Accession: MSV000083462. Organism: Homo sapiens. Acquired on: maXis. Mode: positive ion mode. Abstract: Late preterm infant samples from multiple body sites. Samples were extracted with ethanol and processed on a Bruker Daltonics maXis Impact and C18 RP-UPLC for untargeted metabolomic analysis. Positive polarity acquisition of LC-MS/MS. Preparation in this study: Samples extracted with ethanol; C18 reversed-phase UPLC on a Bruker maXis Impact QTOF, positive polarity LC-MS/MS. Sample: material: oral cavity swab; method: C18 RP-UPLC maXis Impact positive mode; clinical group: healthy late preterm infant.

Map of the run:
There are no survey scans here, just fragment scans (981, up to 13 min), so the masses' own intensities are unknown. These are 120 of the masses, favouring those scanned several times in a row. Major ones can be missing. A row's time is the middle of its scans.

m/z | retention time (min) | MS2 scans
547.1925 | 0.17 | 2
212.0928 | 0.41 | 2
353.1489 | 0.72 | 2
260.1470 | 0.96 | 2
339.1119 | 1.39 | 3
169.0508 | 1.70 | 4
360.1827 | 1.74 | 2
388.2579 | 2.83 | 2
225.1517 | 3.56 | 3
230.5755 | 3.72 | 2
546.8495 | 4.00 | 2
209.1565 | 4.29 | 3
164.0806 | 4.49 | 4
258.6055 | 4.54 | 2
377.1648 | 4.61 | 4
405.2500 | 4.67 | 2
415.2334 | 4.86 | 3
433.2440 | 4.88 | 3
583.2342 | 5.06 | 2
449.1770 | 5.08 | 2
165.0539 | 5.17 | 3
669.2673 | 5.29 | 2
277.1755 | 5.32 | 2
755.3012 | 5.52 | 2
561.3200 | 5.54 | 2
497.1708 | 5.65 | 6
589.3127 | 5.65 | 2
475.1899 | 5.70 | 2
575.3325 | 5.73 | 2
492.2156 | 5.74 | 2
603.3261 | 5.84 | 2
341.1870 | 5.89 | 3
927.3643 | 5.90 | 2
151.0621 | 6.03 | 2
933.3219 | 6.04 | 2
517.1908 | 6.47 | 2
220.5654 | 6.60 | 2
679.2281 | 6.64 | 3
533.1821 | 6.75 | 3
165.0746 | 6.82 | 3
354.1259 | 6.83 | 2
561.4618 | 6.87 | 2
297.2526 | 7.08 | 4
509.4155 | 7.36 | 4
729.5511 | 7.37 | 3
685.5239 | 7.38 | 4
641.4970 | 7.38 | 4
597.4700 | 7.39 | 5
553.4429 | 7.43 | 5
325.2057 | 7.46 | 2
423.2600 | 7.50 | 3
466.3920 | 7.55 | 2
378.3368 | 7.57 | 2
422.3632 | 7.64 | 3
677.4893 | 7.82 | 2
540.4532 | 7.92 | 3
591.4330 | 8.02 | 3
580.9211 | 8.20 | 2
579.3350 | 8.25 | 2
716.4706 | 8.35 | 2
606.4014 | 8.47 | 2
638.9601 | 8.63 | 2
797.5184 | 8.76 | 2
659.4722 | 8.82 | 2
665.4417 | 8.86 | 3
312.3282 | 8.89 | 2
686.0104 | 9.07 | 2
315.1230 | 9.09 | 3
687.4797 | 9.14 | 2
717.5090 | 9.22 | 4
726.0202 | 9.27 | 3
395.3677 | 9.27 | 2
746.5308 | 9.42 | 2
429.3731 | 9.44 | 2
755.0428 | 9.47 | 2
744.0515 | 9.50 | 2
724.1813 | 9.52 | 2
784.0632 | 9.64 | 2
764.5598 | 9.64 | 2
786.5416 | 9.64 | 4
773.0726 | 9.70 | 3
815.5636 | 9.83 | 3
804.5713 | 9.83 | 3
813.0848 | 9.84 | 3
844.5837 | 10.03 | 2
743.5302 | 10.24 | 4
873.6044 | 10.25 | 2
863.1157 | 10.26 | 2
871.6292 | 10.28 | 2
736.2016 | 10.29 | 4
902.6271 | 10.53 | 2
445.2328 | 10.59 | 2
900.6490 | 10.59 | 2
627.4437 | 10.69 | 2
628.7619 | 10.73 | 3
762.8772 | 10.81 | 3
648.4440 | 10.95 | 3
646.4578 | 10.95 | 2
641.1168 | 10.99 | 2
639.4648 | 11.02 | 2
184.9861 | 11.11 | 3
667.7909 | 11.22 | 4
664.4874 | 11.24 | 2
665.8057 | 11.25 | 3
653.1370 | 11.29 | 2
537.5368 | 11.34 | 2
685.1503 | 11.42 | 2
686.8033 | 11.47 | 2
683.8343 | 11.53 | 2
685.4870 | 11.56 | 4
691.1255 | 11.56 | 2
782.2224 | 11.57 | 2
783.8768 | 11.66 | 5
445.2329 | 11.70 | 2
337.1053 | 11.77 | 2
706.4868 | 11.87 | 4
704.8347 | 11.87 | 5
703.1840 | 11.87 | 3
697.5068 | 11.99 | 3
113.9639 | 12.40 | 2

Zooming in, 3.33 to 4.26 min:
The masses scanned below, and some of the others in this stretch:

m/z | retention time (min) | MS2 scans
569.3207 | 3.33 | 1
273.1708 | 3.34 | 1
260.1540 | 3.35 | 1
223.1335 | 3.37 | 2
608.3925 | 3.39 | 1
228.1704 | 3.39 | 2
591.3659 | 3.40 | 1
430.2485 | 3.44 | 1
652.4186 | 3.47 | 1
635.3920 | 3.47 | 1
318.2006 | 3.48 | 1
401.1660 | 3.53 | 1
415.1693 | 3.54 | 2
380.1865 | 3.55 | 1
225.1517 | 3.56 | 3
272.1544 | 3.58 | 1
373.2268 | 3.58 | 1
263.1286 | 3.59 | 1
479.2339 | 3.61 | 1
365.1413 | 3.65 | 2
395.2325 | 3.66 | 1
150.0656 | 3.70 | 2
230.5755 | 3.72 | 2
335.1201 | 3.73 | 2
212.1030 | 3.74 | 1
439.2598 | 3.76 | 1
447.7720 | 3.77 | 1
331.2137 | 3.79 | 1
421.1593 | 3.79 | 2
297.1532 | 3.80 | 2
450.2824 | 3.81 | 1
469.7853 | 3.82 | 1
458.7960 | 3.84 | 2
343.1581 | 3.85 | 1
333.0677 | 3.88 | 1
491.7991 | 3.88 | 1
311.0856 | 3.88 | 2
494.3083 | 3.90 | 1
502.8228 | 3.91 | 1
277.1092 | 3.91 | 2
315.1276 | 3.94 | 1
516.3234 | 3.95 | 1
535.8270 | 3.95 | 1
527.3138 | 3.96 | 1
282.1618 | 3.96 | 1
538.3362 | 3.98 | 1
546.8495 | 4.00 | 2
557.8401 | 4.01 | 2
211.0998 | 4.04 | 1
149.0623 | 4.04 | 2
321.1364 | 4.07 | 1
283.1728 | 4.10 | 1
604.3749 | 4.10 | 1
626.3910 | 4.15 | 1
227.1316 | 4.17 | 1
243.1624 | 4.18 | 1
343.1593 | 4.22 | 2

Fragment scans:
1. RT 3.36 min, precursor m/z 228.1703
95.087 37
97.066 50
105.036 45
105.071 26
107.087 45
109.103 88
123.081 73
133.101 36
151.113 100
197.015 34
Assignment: Composition C13H23O3+; not identified further. The selected precursor is its M+1 isotope peak.

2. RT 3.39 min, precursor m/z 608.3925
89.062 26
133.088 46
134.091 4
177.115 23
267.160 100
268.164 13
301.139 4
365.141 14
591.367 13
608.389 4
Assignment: Best ion formula, uncertain: C26H58NO14+. A better scan would help confirm this.
Peaks: 89.062: C4H9O2+; 133.088: C6H13O3+; 267.160: C15H23O4+; 608.389: C26H58NO14+ precursor

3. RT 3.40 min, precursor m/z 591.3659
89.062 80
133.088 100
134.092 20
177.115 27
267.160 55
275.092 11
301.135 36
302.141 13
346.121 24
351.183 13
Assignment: [M+H]+ of C26H54O14, probably HO-PEG13-OH, OCCOCCOCCOCCOCCOCCOCCOCCOCCOCCOCCOCCOCCO. A better scan would help confirm this.
Peaks: 89.062: C4H9O2+; 133.088: C6H13O3+; 267.160: C15H23O4+; 275.092: C15H15O5+
Structure candidates for C26H54O14 [M+H]+, most likely first: HO-PEG13-OH, OCCOCCOCCOCCOCCOCCOCCOCCOCCOCCOCCOCCOCCO (0.78); other (0.22)

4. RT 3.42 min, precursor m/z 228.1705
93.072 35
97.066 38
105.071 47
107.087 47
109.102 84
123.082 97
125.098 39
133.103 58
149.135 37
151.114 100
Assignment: Likely formula C13H22O3 ([M+H]+, ion C13H23O3+). The selected precursor is its M+1 isotope peak.

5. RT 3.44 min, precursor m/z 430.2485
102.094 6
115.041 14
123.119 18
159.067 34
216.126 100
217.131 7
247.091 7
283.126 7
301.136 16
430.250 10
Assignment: [M+H]+ of C21H35NO8, probably COC(=O)CCC(=O)OCCN1C(C)(C)CC(OC(=O)CCC(=O)OC)CC1(C)C.
Peaks: 115.041: C5H7O3+; 123.119: C9H15+; 216.126: C10H18NO4+
Structure candidates for C21H35NO8 [M+H]+, most likely first: COC(=O)CCC(=O)OCCN1C(C)(C)CC(OC(=O)CCC(=O)OC)CC1(C)C (0.75); other (0.25)

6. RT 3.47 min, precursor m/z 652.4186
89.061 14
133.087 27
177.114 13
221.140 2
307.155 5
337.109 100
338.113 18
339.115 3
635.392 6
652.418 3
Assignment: Best ion formula, uncertain: C28H62NO15+.

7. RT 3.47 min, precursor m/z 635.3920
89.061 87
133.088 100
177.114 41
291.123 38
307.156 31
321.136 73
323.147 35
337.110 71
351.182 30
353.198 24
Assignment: [M+H]+ of C28H58O15, probably HO-PEG14-OH, OCCOCCOCCOCCOCCOCCOCCOCCOCCOCCOCCOCCOCCOCCO.
Peaks: 89.061: C4H9O2+; 133.088: C6H13O3+; 177.114: C8H17O4+; 291.123: C16H19O5+; 307.156: C17H23O5+; 321.136: C17H21O6+
Structure candidates for C28H58O15 [M+H]+, most likely first: HO-PEG14-OH, OCCOCCOCCOCCOCCOCCOCCOCCOCCOCCOCCOCCOCCOCCO (0.77); other (0.23)

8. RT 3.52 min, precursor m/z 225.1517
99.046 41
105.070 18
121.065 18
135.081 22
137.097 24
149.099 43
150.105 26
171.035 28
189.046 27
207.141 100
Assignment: Composition C13H21O3+; not identified further. A better scan would help confirm this.

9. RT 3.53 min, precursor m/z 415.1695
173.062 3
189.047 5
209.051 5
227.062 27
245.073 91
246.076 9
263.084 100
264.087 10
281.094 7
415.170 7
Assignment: Tentative formulas, best first: C22H27N2O4S+, score 0.45.

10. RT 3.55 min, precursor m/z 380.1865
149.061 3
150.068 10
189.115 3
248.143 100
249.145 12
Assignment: [M+H]+ of C18H25N3O6, probably CCCCCC(=O)Cc1cnc2ccn(C3OC(CO)C(O)C3O)c(=O)n12.
Peaks: 150.068: C7H8N3O+; 248.143: C13H18N3O2+
Structure candidates for C18H25N3O6 [M+H]+, most likely first: CCCCCC(=O)Cc1cnc2ccn(C3OC(CO)C(O)C3O)c(=O)n12 (0.73); other (0.27)

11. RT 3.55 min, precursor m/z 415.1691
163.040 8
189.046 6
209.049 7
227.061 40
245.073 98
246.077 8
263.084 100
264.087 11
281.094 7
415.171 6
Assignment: Tentative formulas, best first: C22H27N2O4S+, score 0.50.

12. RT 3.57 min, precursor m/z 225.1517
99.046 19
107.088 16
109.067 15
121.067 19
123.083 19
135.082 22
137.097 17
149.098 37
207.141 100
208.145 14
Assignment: Mass differences fit H2O to 207.141.

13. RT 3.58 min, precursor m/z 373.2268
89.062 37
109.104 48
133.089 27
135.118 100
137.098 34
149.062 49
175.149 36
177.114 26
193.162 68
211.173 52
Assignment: Composition C19H33O7+; not identified further. A better scan would help confirm this. Some main peaks are unassigned, so the spectrum may be mixed.

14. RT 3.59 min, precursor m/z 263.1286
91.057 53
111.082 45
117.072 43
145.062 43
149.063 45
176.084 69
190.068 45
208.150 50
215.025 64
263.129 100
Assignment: Best ion formula, uncertain: C15H19O4+.

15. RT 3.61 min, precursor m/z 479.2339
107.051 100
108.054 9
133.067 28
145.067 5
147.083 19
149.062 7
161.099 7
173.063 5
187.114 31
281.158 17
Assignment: Tentatively OCC1OC(OC(CCc2ccc(O)cc2)CC(O)CCc2ccc(O)cc2)C(O)C(O)C1O or a related isomer (C25H34O9, [M+H]+). A better scan would help confirm this.
Peaks: 107.051: C7H7O+; 133.067: C9H9O+; 145.067: C10H9O+; 281.158: C12H25O7+

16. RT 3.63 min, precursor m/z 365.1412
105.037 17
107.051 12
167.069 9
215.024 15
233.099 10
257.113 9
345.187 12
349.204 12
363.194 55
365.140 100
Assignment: Mass differences fit C5H8O4 to 233.099.

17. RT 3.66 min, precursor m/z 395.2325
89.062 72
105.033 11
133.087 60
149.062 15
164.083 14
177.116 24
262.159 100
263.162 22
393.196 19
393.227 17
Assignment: Fragments with one fitting formula: 89.062 C4H9O2+.

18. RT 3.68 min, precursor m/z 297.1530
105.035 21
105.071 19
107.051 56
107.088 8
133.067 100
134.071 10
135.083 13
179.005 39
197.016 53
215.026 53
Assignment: Reads as metal adduct ion. A better scan would help confirm this.

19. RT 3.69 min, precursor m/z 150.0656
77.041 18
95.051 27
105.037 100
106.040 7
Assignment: Best ion formula, uncertain: C7H8N3O+. A better scan would help confirm this. Some main peaks are unassigned, so the spectrum may be mixed.

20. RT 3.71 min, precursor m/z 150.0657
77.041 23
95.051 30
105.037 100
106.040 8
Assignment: Likely formula C7H7N3O ([M+H]+, ion C7H8N3O+). Some main peaks are unassigned, so the spectrum may be mixed.

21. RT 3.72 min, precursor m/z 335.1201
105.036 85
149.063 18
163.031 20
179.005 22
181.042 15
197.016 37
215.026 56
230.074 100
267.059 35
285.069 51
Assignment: Mass differences fit C5H8 to 267.059. Tentative formulas, best first: C17H17F2N2O3+, score 0.08.

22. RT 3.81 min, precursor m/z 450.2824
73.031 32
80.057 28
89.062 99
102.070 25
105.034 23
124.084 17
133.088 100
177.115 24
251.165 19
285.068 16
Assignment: Fragments with one fitting formula: 89.062 C4H9O2+.

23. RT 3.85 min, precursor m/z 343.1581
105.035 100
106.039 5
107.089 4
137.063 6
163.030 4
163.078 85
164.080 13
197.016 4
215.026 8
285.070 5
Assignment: Likely formula C20H22O5 ([M+H]+, ion C20H23O5+). A better scan would help confirm this.
Peaks: 105.035: C7H5O+
Structure candidates for C20H22O5 [M+H]+, most likely first: Di(propylene glycol) dibenzoate, CC(COCC(C)OC(=O)c1ccccc1)OC(=O)c1ccccc1 (0.20); 3-(3-benzoyloxypropoxy)propyl benzoate, O=C(OCCCOCCCOC(=O)c1ccccc1)c1ccccc1 (0.07); other (0.73)

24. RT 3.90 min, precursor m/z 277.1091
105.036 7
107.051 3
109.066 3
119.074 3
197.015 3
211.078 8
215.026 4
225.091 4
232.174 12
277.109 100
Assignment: Best ion formula, uncertain: C15H17O5+. A better scan would help confirm this.

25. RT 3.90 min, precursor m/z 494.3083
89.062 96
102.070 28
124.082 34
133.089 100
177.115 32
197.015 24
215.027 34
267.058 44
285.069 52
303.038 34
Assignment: Fragments with one fitting formula: 89.062 C4H9O2+.

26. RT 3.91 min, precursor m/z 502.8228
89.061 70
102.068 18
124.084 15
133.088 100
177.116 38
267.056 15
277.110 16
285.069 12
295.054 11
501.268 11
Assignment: Fragments with one fitting formula: 89.061 C4H9O2+.

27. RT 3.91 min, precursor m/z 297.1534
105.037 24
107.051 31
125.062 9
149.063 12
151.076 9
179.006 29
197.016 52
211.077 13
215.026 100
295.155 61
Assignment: Reads as metal adduct ion. A better scan would help confirm this.

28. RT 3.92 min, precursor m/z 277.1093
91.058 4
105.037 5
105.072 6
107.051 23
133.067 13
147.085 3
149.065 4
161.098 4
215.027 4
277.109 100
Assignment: Best ion formula, uncertain: C15H17O5+. A better scan would help confirm this.
Peaks: 107.051: C7H7O+; 133.067: C9H9O+; 161.098: C11H13O+; 277.109: C15H17O5+ precursor

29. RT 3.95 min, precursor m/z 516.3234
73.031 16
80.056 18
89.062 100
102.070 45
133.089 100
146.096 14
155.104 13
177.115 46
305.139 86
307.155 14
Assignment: Best ion formula, uncertain: C26H46NO9+. A better scan would help confirm this.
Peaks: 89.062: C4H9O2+; 146.096: C10H12N+

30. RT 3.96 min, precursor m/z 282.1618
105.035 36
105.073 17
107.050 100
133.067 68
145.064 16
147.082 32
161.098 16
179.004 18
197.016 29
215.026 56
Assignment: Unassigned.

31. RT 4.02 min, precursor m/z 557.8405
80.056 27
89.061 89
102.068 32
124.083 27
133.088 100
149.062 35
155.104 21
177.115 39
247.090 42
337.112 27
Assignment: Fragments with one fitting formula: 89.061 C4H9O2+.

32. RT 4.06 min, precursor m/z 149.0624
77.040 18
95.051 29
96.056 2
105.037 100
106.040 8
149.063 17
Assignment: Tentative formulas, best first: C6H13O2S+, score 0.73. If C6H13O2S+: peaks explained: 105.037 C4H9OS+, 95.051 C6H7O+.

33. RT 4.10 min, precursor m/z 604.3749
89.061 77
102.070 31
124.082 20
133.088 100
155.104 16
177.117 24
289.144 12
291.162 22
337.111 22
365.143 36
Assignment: Fragments with one fitting formula: 89.061 C4H9O2+.

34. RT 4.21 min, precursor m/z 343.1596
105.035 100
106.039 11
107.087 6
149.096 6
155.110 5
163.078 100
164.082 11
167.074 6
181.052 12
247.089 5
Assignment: Best ion formula, uncertain: C18H20FN4O2+. A better scan would help confirm this.

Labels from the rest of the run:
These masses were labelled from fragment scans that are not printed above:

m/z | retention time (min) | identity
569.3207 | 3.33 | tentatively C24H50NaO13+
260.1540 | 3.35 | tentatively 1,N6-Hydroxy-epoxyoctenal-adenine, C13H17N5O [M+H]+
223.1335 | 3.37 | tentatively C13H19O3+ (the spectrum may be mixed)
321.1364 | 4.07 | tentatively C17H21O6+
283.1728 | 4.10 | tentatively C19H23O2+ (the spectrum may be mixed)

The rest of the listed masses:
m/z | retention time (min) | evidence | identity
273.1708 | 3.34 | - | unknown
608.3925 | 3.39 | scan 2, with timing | probably [M+NH4]+ of the molecule that gives 591.3659 (likely HO-PEG13-OH), usually a lab contaminant
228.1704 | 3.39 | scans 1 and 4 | perhaps an isotope peak of C13H23O3+
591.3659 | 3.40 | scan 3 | likely HO-PEG13-OH, C26H54O14 [M+H]+, usually a lab contaminant
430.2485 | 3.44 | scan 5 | likely COC(=O)CCC(=O)OCCN1C(C)(C)CC(OC(=O)CCC(=O)OC)CC1(C)C, C21H35NO8 [M+H]+, usually a lab contaminant
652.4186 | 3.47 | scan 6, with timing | probably [M+NH4]+ of the molecule that gives 635.3920 (likely HO-PEG14-OH), usually a lab contaminant
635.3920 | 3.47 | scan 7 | likely HO-PEG14-OH, C28H58O15 [M+H]+, usually a lab contaminant
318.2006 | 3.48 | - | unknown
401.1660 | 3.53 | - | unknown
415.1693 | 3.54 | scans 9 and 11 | unknown
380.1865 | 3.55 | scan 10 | likely CCCCCC(=O)Cc1cnc2ccn(C3OC(CO)C(O)C3O)c(=O)n12, C18H25N3O6 [M+H]+
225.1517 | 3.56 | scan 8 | probably C13H21O3+
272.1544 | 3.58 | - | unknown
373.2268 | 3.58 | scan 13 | probably C19H33O7+ (the spectrum may be mixed)
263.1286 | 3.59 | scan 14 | tentatively C15H19O4+
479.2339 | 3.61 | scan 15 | tentatively OCC1OC(OC(CCc2ccc(O)cc2)CC(O)CCc2ccc(O)cc2)C(O)C(O)C1O or an isomer, C25H34O9 [M+H]+
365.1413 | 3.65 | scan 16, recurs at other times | unknown (perhaps background, or a peak's tail)
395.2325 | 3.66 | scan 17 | unknown
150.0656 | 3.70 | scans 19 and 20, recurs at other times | probably C7H7N3O [M+H]+ (the spectrum may be mixed) (perhaps background, or a peak's tail)
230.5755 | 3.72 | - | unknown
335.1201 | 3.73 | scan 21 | unknown
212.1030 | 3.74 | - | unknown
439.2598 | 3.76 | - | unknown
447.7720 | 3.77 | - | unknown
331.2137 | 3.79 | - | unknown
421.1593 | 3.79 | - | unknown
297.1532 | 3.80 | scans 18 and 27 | probably a metal adduct ion
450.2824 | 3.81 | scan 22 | unknown
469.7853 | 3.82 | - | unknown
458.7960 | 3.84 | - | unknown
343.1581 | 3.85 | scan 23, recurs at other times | probably C20H22O5 [M+H]+ (perhaps background, or a peak's tail)
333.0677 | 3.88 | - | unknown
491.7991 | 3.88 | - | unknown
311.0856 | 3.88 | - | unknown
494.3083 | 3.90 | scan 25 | unknown
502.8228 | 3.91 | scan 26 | unknown
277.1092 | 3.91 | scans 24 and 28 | tentatively C15H17O5+
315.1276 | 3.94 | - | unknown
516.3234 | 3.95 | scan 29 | tentatively C26H46NO9+
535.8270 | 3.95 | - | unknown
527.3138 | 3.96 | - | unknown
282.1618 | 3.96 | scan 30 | unknown
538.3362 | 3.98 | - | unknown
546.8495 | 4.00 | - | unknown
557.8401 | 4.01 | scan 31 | unknown
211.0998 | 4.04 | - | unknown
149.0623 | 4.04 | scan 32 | unknown
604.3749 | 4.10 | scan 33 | unknown
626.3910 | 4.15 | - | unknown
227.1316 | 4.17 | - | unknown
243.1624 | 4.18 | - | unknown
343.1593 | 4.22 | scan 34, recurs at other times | tentatively C18H20FN4O2+ (perhaps background, or a peak's tail)

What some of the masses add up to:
- At 3.40 min, 2 masses probably come from one molecule, likely HO-PEG13-OH (C26H54O14), usually a lab contaminant: 591.3659 [M+H]+ and 608.3925 [M+NH4]+.
- At 3.47 min, 2 masses probably come from one molecule, likely HO-PEG14-OH (C28H58O15), usually a lab contaminant: 635.3920 [M+H]+ and 652.4186 [M+NH4]+.